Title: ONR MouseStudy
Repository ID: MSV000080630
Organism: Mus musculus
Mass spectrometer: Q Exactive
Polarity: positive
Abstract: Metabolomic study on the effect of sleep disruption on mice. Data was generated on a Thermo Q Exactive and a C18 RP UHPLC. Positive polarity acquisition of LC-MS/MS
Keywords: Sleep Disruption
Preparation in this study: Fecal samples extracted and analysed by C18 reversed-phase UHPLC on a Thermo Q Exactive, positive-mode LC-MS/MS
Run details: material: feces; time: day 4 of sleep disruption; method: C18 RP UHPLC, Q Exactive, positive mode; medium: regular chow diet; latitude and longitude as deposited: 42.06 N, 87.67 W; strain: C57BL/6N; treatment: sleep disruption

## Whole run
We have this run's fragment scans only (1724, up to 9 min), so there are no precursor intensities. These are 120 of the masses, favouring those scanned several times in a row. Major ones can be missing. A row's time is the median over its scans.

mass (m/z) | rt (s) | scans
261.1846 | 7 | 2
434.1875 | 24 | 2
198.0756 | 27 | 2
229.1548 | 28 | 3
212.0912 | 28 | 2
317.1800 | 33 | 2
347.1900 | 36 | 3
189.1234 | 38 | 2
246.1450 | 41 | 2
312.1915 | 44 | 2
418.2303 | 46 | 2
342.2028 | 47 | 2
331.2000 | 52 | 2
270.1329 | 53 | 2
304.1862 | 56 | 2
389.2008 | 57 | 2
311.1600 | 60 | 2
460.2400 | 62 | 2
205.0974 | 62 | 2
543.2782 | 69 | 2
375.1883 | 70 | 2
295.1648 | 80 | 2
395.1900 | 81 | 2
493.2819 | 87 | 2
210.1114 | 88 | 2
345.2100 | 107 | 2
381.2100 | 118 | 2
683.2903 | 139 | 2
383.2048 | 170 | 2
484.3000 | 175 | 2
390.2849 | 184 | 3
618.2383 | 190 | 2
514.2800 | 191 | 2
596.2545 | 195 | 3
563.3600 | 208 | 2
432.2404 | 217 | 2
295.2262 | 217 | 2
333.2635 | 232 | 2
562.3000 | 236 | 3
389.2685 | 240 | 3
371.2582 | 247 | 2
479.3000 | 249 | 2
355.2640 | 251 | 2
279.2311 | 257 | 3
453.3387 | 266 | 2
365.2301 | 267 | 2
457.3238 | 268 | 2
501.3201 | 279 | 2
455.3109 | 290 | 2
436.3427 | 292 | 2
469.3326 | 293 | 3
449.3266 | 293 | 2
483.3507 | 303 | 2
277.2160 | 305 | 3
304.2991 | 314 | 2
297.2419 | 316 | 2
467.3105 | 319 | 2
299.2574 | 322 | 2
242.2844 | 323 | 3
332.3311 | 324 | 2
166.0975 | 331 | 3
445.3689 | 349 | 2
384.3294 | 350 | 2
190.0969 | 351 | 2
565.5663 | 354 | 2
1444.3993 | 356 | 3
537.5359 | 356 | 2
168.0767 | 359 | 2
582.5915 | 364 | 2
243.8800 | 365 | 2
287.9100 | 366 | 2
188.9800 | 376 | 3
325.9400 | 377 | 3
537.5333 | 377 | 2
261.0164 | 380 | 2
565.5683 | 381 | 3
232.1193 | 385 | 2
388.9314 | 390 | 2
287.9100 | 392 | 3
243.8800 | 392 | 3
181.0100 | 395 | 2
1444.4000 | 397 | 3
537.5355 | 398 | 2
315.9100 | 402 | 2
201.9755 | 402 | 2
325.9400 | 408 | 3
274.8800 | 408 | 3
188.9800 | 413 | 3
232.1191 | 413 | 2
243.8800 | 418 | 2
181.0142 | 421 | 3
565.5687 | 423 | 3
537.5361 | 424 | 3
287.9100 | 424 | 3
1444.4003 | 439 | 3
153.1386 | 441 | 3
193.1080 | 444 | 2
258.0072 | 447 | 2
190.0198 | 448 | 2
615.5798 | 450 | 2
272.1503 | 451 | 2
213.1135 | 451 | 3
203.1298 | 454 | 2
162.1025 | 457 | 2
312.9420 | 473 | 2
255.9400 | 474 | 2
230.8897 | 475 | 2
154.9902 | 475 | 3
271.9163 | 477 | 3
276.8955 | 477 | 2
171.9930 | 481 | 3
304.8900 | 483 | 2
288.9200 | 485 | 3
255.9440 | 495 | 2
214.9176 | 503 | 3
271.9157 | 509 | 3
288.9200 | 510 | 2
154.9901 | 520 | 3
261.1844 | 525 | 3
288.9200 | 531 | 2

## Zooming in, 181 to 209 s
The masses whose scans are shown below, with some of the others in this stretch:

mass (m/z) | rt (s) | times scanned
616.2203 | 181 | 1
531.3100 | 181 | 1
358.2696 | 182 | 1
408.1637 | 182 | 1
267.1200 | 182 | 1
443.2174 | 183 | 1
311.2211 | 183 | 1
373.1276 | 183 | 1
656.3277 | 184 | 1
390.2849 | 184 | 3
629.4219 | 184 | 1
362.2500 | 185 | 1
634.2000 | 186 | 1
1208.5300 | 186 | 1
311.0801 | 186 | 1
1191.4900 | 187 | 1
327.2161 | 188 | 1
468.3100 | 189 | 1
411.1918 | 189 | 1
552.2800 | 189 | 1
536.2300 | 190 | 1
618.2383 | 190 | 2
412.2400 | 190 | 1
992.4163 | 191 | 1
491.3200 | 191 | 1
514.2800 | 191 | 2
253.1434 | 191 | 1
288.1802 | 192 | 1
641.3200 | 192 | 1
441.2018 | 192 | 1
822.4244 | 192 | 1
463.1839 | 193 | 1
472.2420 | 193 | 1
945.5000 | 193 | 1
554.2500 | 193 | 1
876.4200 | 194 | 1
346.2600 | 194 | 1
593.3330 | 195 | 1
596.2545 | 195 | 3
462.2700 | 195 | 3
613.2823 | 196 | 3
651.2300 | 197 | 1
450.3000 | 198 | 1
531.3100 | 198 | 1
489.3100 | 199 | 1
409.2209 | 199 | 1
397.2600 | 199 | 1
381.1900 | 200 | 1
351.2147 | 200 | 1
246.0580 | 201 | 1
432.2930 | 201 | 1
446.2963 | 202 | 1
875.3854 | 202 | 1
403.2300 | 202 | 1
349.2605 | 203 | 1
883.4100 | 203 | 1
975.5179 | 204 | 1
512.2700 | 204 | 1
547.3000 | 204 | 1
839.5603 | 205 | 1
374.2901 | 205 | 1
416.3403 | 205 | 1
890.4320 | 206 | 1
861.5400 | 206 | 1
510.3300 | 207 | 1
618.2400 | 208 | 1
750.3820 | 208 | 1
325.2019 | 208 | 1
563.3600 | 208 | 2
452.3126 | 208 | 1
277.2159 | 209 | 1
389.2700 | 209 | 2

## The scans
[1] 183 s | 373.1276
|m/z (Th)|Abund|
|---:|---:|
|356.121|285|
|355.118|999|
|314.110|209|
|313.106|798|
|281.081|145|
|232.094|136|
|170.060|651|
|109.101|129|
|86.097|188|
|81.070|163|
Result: Mass differences fit H2O to 355.118, C2H4O2 to 313.106. Low-mass fragments fit 109.101 C8H13+, 86.097 C5H12N+, 81.070 C6H9+. Candidate ion formulas, none certain: C12H25N2O9S+ 0.21. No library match.

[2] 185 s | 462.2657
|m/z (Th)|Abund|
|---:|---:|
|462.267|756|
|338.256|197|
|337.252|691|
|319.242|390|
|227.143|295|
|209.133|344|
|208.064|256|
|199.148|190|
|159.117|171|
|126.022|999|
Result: Ion formula probably C26H40NO4S+.
Peaks:
126.022: C2H8NO3S+
159.117: C12H15+
199.148: C15H19+
208.064: C7H14NO4S+
209.133: C16H17+
227.143: C16H19O+
319.242: C24H31+
337.252: C24H33O+
462.267: precursor

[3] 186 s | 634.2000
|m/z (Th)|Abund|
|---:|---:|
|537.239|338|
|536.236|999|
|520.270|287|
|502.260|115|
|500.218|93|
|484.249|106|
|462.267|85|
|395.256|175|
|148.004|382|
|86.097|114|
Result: Low-mass fragments fit 86.097 C5H12N+. Formula: undetermined. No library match.

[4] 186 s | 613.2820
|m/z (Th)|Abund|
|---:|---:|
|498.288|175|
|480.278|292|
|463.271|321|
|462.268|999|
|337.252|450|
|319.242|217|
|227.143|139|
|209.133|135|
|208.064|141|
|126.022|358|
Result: Tentatively 3-Sulfocholyltaurine, CC(CCC(=O)NCCS(=O)(=O)O)C1CCC2C3C(O)CC4CC(OS(=O)(=O)O)CCC4(C)C3CC(O)C12C or a related isomer (C26H45NO10S2, [M+NH4]+).
Candidates for C26H45NO10S2 [M+NH4]+, with the chance of each:
3-Sulfocholyltaurine, CC(CCC(=O)NCCS(=O)(=O)O)C1CCC2C3C(O)CC4CC(OS(=O)(=O)O)CCC4(C)C3CC(O)C12C 28%
CC(CCC(=O)NCCS(=O)(=O)O)C1CCC2C3C(OS(=O)(=O)O)CC4CC(O)CCC4(C)C3CC(O)C12C 14%
CC(CCC(=O)NCCS(=O)(=O)O)C1CCC2C3C(O)CC4CC(O)CCC4(C)C3CC(OS(=O)(=O)O)C12C (in silico) 3%
something else 55%
Peaks:
126.022: C2H8NO3S+
208.064: C7H14NO4S+
227.143: C16H19O+
498.288: C23H48NO6S2+

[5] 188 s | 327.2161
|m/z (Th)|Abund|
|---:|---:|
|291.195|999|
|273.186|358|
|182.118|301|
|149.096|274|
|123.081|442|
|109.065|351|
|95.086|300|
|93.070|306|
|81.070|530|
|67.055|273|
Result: C18H31O5+; most likely C18H30O5 as [M+H]+. No structure assigned.
Peaks:
67.055: C5H7+
81.070: C6H9+
93.070: C7H9+
95.086: C7H11+
109.065: C7H9O+
123.081: C8H11O+
149.096: C10H13O+
273.186: C18H25O2+
291.195: C18H27O3+

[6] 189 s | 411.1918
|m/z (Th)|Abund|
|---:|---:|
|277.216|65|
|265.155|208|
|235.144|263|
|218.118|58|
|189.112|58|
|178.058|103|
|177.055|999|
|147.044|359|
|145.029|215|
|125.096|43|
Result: Likely COc1cc(C=CC(=O)NCCCCNC(=O)C=Cc2ccc(O)cc2)ccc1O (C23H26N2O5, [M+H]+).
Candidates for C23H26N2O5 [M+H]+, with the chance of each:
COc1cc(C=CC(=O)NCCCCNC(=O)C=Cc2ccc(O)cc2)ccc1O 72%
Coumaroyl feruloylputrescine, COc1cc(C=CC(=O)N(CCCCN)C(=O)C=Cc2ccc(O)cc2)ccc1O 4%
something else 24%
Peaks:
125.096: C8H13O+
145.029: C9H5O2+
147.044: C9H7O2+ coumaroyl acylium
177.055: C10H9O3+ feruloyl acylium
189.112: C9H17O4+
218.118: C13H16NO2+ (piece *CCCCNC(=O)C=Cc1ccc(O)cc1)
235.144: C13H19N2O2+ (piece *NCCCCNC(=O)C=Cc1ccc(O)cc1)
265.155: C14H21N2O3+

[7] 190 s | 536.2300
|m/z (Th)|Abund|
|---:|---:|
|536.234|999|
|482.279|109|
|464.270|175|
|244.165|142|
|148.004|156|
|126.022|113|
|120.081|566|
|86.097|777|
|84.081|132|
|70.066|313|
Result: Candidate ion formulas, none certain: C28H39KN3O3S+ 0.55. The first would be C28H39N3O3S as [M+K]+. Under C28H39KN3O3S+: assigned ions: 244.165 C11H22N3O3+, 126.022 C2H8NO3S+, 120.081 C8H10N+, 86.097 C5H12N+, 84.081 C5H10N+, 70.066 C4H8N+. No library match.

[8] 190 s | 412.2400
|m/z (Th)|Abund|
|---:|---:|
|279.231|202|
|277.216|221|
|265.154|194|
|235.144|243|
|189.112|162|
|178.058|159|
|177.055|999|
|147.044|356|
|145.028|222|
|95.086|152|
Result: Low-mass fragments fit 95.086 C7H11+. Formula: undetermined. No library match.

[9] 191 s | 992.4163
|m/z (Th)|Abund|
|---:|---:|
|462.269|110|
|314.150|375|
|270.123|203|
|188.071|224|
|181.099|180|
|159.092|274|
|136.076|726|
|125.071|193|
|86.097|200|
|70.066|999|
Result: Likely Legumenin, CC(C)C1NC(=O)C2NC(=O)C(Cc3ccc(O)cc3)NC(=O)C3CCCN3C(=O)C3CC(Oc4ccc(cc4)CC(NC1=O)C(=O)NC(C(C)O)C(=O)NC(C(=O)O)Cc1cn2c2ccccc12)C(=O)N3 or a close isomer (C50H57N9O13, [M+H]+).
Candidates for C50H57N9O13 [M+H]+, with the chance of each:
Legumenin, CC(C)C1NC(=O)C2NC(=O)C(Cc3ccc(O)cc3)NC(=O)C3CCCN3C(=O)C3CC(Oc4ccc(cc4)CC(NC1=O)C(=O)NC(C(C)O)C(=O)NC(C(=O)O)Cc1cn2c2ccccc12)C(=O)N3 38%
something else 62%
Peaks:
70.066: C4H8N+
86.097: C5H12N+
125.071: C6H9N2O+
136.076: C8H10NO+
159.092: C10H11N2+
181.099: C9H13N2O2+
188.071: C11H10NO2+
270.123: C15H16N3O2+

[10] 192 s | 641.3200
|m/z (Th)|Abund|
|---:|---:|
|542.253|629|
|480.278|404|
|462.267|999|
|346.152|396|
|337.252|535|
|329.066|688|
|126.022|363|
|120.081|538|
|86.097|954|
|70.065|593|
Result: Low-mass fragments fit 120.081 C8H10N+, 86.097 C5H12N+, 70.065 C4H8N+. Formula: undetermined. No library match.

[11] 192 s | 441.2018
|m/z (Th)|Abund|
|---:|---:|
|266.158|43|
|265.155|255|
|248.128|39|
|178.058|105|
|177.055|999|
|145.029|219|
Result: Diferuloyl putrescine, C24H28N2O6, [M+H]+, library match (level 2). SMILES COc1cc(C=CC(=O)NCCCCNC(=O)C=Cc2ccc(O)c(OC)c2)ccc1O.
Peaks:
145.029: C9H5O2+
177.055: C10H9O3+ feruloyl acylium
248.128: C14H18NO3+ (piece *CCCCNC(=O)C=Cc1ccc(O)c(OC)c1)
265.155: C14H21N2O3+ (piece *NCCCCNC(=O)C=Cc1ccc(O)c(OC)c1)

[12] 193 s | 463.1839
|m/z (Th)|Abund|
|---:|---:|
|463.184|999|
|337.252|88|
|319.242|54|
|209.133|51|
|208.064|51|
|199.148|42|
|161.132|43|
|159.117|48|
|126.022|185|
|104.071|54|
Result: Comes out with scan 11, and together they fit one molecule, C24H28N2O6, as [M+H]+ there and [M+Na]+ here. Going by this scan only: Low-mass fragments fit 161.132 C12H17+, 159.117 C12H15+, 104.071 C4H10NO2+. Formula: undetermined. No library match.

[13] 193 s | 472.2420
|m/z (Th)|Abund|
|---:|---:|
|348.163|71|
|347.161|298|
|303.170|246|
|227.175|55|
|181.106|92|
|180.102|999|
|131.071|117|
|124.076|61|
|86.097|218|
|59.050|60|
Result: Low-mass fragments fit 86.097 C5H12N+, 59.050 C3H7O+. Formula: undetermined. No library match.

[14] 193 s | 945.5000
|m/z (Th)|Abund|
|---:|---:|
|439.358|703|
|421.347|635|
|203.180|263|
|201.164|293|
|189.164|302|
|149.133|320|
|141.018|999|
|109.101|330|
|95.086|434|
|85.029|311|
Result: Low-mass fragments fit 149.133 C11H17+, 109.101 C8H13+, 95.086 C7H11+, 85.029 C4H5O2+. Formula: undetermined. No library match.

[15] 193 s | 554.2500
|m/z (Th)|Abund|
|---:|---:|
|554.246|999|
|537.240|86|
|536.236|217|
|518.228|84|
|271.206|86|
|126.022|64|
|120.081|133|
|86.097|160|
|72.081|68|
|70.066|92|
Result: Mass differences fit 2 H2O to 518.228. Low-mass fragments fit 120.081 C8H10N+, 86.097 C5H12N+, 72.081 C4H10N+, 70.066 C4H8N+. Candidate ion formulas, none certain: C29H36N3O8+ 0.43; C27H35F3N3O6+ 0.11. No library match.

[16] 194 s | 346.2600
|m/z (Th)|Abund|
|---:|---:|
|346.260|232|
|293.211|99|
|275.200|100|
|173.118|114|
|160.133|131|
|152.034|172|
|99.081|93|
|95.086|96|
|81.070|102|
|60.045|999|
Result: Ion formula probably C18H36NO5+. This scan alone may not settle the call.
Peaks:
81.070: C6H9+
95.086: C7H11+
99.081: C6H11O+
160.133: C8H18NO2+
173.118: C9H17O3+
275.200: C18H27O2+
293.211: C18H29O3+
346.260: precursor

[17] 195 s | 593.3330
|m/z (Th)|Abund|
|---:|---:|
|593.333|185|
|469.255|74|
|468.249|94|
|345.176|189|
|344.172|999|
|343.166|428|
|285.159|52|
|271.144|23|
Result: C33H45N4O6+; most likely C33H44N4O6 as [M+H]+. No structure assigned.
Candidates for C33H44N4O6 [M+H]+, with the chance of each:
CCC1=C(C)C(Cc2[nH]c(C=C3N=C(CC4NC(=O)C(C)C4CC)C(C)=C3CCC(=O)O)c(CCC(=O)O)c2C)NC1=O (in silico) 16%
something else 84%
Peaks:
285.159: C17H21N2O2+
343.166: C19H23N2O4+
344.172: C19H24N2O4+•
468.249: C26H34N3O5+
593.333: precursor

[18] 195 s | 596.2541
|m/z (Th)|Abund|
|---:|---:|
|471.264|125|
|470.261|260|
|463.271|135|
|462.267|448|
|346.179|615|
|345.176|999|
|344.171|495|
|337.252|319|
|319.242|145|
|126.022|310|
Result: Ion formula probably C26H46NO10S2+.
Candidates for C26H45NO10S2 [M+H]+, with the chance of each:
3-Sulfocholyltaurine, CC(CCC(=O)NCCS(=O)(=O)O)C1CCC2C3C(O)CC4CC(OS(=O)(=O)O)CCC4(C)C3CC(O)C12C 35%
something else 65%
Peaks:
126.022: C2H8NO3S+
319.242: C24H31+
337.252: C24H33O+
345.176: C13H29O10+
462.267: C22H40NO9+

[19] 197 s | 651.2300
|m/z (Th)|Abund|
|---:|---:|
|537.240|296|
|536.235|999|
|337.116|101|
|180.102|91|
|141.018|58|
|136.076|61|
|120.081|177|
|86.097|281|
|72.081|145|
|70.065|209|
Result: Low-mass fragments fit 120.081 C8H10N+, 86.097 C5H12N+, 72.081 C4H10N+, 70.065 C4H8N+. Formula: undetermined. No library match.

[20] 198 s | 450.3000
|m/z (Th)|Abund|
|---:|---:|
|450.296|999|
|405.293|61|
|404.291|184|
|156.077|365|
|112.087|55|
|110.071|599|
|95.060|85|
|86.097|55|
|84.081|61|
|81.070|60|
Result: Ion formula probably C24H40N3O5+.
Peaks:
81.070: C6H9+
84.081: C5H10N+
86.097: C5H12N+
95.060: C5H7N2+
110.071: C5H8N3+
112.087: C5H10N3+
156.077: C6H10N3O2+
404.291: C23H38N3O3+
450.296: precursor

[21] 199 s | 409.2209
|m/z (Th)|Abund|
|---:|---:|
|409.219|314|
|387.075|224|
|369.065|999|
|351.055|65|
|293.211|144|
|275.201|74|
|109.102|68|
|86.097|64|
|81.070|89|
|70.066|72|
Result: Low-mass fragments fit 109.102 C8H13+, 86.097 C5H12N+, 81.070 C6H9+, 70.066 C4H8N+. Formula: undetermined. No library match.

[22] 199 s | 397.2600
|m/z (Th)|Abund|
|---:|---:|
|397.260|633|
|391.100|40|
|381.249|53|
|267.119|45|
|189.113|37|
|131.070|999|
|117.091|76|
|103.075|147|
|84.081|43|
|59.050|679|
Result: Low-mass fragments fit 59.050 C3H7O+. Candidate ion formulas, none certain: C21H38N2O3P+ 0.10. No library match.

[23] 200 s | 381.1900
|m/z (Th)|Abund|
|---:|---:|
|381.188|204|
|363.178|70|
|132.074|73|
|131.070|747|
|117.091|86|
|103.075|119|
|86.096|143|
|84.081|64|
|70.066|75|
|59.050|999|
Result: Low-mass fragments fit 86.096 C5H12N+, 84.081 C5H10N+, 70.066 C4H8N+, 59.050 C3H7O+. Formula: undetermined. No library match.

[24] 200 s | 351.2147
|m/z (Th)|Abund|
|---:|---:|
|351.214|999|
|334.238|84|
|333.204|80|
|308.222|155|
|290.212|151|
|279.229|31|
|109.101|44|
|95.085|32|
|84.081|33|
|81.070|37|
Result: Mass differences fit H2O to 333.204. Low-mass fragments fit 109.101 C8H13+, 95.085 C7H11+, 84.081 C5H10N+, 81.070 C6H9+. Formula: undetermined. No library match.

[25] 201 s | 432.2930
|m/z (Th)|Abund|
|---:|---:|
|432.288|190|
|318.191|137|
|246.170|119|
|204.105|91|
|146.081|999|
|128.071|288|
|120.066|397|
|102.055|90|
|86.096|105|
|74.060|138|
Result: Low-mass fragments fit 146.081 C6H12NO3+, 120.066 C4H10NO3+, 102.055 C4H8NO2+, 86.096 C5H12N+, 74.060 C3H8NO+. Candidate ion formulas, none certain: C22H42NO7+ 0.13. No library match.

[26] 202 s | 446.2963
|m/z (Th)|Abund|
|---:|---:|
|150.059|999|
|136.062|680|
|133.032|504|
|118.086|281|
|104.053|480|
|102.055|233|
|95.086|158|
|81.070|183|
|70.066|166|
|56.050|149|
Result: Ion formula probably C23H44NO5S+. This scan alone may not settle the call.
Peaks:
56.050: C3H6N+
70.066: C4H8N+
81.070: C6H9+
95.086: C7H11+
102.055: C4H8NO2+
104.053: C4H10NS+
118.086: C5H12NO2+
133.032: C5H9O2S+
150.059: C5H12NO2S+

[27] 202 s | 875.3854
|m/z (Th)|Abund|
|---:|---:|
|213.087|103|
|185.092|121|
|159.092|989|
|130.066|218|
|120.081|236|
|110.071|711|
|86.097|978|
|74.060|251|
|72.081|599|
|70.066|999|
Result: Low-mass fragments fit 130.066 C9H8N+, 120.081 C8H10N+, 86.097 C5H12N+, 74.060 C3H8NO+, 72.081 C4H10N+, 70.066 C4H8N+. Formula: undetermined. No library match.

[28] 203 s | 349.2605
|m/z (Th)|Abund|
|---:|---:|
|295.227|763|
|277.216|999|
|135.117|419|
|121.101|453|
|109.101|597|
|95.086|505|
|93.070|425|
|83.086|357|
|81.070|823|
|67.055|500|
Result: Low-mass fragments fit 135.117 C10H15+, 121.101 C9H13+, 109.101 C8H13+, 95.086 C7H11+, 93.070 C7H9+, 83.086 C6H11+, 81.070 C6H9+, 67.055 C5H7+. Formula: undetermined. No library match.

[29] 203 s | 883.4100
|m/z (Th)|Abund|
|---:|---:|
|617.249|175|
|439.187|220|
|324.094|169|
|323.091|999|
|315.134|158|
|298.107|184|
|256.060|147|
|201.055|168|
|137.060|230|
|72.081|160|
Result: Low-mass fragments fit 72.081 C4H10N+. Formula: undetermined. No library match.

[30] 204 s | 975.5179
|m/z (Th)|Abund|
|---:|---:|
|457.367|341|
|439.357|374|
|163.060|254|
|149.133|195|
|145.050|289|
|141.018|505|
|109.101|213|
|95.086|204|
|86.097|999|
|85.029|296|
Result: Low-mass fragments fit 149.133 C11H17+, 109.101 C8H13+, 95.086 C7H11+, 86.097 C5H12N+, 85.029 C4H5O2+. Formula: undetermined. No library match.

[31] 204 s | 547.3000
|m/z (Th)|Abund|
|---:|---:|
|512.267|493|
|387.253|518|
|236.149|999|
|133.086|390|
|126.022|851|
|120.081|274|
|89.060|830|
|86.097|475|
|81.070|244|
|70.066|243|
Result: Ion formula probably C26H47N2O8S+. Another ion of the same compound would help confirm this.
Peaks:
70.066: C4H8N+
81.070: C6H9+
86.097: C5H12N+
89.060: C4H9O2+
120.081: C8H10N+
126.022: C2H8NO3S+
133.086: C6H13O3+
236.149: C10H22NO5+
387.253: C24H35O4+
512.267: C26H42NO7S+

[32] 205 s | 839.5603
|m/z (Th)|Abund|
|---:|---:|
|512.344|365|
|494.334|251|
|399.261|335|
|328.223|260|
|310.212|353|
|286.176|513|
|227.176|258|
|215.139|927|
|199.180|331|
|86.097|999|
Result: Ion formula probably C41H75N8O10+.
Peaks:
86.097: C5H12N+
199.180: C11H23N2O+
215.139: C10H19N2O3+
227.176: C12H23N2O2+
310.212: C16H28N3O3+

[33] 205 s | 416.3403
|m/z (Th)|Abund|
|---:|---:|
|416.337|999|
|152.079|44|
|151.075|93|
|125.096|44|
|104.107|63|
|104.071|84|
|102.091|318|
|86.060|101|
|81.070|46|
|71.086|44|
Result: Low-mass fragments fit 104.107 C5H14NO+, 104.071 C4H10NO2+, 86.060 C4H8NO+, 81.070 C6H9+, 71.086 C5H11+. Formula: undetermined. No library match.

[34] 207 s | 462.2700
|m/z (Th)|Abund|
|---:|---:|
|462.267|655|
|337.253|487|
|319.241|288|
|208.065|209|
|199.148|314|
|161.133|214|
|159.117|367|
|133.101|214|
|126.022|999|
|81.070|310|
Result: Ion formula probably C26H40NO4S+.
Peaks:
81.070: C6H9+
126.022: C2H8NO3S+
133.101: C10H13+
159.117: C12H15+
161.133: C12H17+
199.148: C15H19+
208.065: C7H14NO4S+
319.241: C24H31+
337.253: C24H33O+
462.267: precursor

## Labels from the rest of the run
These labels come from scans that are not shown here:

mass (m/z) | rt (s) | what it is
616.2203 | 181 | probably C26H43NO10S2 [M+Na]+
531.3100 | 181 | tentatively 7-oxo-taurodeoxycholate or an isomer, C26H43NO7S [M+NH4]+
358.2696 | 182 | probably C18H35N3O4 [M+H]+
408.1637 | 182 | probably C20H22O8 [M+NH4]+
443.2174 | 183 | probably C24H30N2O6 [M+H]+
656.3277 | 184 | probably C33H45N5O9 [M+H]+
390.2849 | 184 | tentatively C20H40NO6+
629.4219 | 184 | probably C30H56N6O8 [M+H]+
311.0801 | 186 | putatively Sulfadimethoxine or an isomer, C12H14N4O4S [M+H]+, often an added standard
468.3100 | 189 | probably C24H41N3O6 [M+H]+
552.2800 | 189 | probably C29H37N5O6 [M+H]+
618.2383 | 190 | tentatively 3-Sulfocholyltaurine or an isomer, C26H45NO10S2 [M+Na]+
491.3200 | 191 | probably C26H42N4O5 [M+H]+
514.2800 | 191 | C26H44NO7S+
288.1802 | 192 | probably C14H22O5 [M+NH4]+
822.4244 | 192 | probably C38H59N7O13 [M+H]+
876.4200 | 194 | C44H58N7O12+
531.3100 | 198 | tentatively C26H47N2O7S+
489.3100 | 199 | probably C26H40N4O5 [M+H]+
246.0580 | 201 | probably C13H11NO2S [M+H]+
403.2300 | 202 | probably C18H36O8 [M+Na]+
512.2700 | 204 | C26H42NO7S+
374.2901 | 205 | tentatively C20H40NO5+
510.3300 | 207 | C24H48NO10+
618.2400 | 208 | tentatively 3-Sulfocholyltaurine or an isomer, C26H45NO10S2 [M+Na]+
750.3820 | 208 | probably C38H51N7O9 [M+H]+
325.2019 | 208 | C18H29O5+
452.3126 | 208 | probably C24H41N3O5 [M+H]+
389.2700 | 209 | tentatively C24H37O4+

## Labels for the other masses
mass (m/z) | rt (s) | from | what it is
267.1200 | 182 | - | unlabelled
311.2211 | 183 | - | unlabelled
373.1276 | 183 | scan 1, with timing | probably [M+H-H2O]+ of the molecule that gives 408.1637 (C20H22O8)
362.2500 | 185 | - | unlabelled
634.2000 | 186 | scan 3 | unlabelled
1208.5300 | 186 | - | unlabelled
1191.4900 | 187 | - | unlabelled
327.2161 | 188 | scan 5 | probably C18H30O5 [M+H]+
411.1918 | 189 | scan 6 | likely COc1cc(C=CC(=O)NCCCCNC(=O)C=Cc2ccc(O)cc2)ccc1O, C23H26N2O5 [M+H]+
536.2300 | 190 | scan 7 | unlabelled
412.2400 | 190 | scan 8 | unlabelled
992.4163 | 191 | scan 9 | likely Legumenin or an isomer, C50H57N9O13 [M+H]+
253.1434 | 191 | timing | probably [M+H-H2O]+ of the molecule that gives 288.1802 (C14H22O5)
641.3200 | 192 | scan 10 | unlabelled
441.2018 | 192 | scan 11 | putatively Diferuloyl putrescine, C24H28N2O6 [M+H]+
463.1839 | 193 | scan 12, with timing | probably [M+Na]+ of the molecule that gives 441.2018 (putatively Diferuloyl putrescine)
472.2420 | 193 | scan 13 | unlabelled
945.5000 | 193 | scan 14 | unlabelled
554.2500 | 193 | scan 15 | unlabelled
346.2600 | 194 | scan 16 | tentatively C18H36NO5+
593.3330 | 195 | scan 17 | probably C33H44N4O6 [M+H]+
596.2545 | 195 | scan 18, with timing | probably [M+H]+ of the molecule that gives 618.2383 (tentatively 3-Sulfocholyltaurine or an isomer)
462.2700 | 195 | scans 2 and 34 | tentatively C26H40NO4S+
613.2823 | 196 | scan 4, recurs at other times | tentatively 3-Sulfocholyltaurine or an isomer, C26H45NO10S2 [M+NH4]+ (perhaps background, or a peak's tail)
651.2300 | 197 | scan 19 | unlabelled
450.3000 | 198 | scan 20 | tentatively C24H40N3O5+
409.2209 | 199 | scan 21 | unlabelled
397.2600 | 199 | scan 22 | unlabelled
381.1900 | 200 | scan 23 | unlabelled
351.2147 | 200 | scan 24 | unlabelled
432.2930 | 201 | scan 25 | unlabelled
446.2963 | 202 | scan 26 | tentatively C23H44NO5S+
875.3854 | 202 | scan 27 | unlabelled
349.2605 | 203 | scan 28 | unlabelled
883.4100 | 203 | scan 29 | unlabelled
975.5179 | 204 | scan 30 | unlabelled
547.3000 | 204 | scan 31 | tentatively C26H47N2O8S+
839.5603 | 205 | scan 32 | tentatively C41H75N8O10+
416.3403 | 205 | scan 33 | unlabelled
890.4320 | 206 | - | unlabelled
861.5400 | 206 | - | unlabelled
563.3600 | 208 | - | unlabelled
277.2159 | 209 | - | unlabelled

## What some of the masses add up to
- At 182 s, 2 masses probably come from one molecule, C20H22O8: 408.1637 [M+NH4]+ and 373.1276 [M+H-H2O]+.
- At 190 s, 2 masses probably come from one molecule, tentatively 3-Sulfocholyltaurine or an isomer (C26H45NO10S2): 618.2383 [M+Na]+ and 596.2545 [M+H]+.
- At 192 s, 2 masses probably come from one molecule, C14H22O5: 288.1802 [M+NH4]+ and 253.1434 [M+H-H2O]+.
- At 192 s, 2 masses probably come from one molecule, putatively Diferuloyl putrescine (C24H28N2O6): 441.2018 [M+H]+ and 463.1839 [M+Na]+.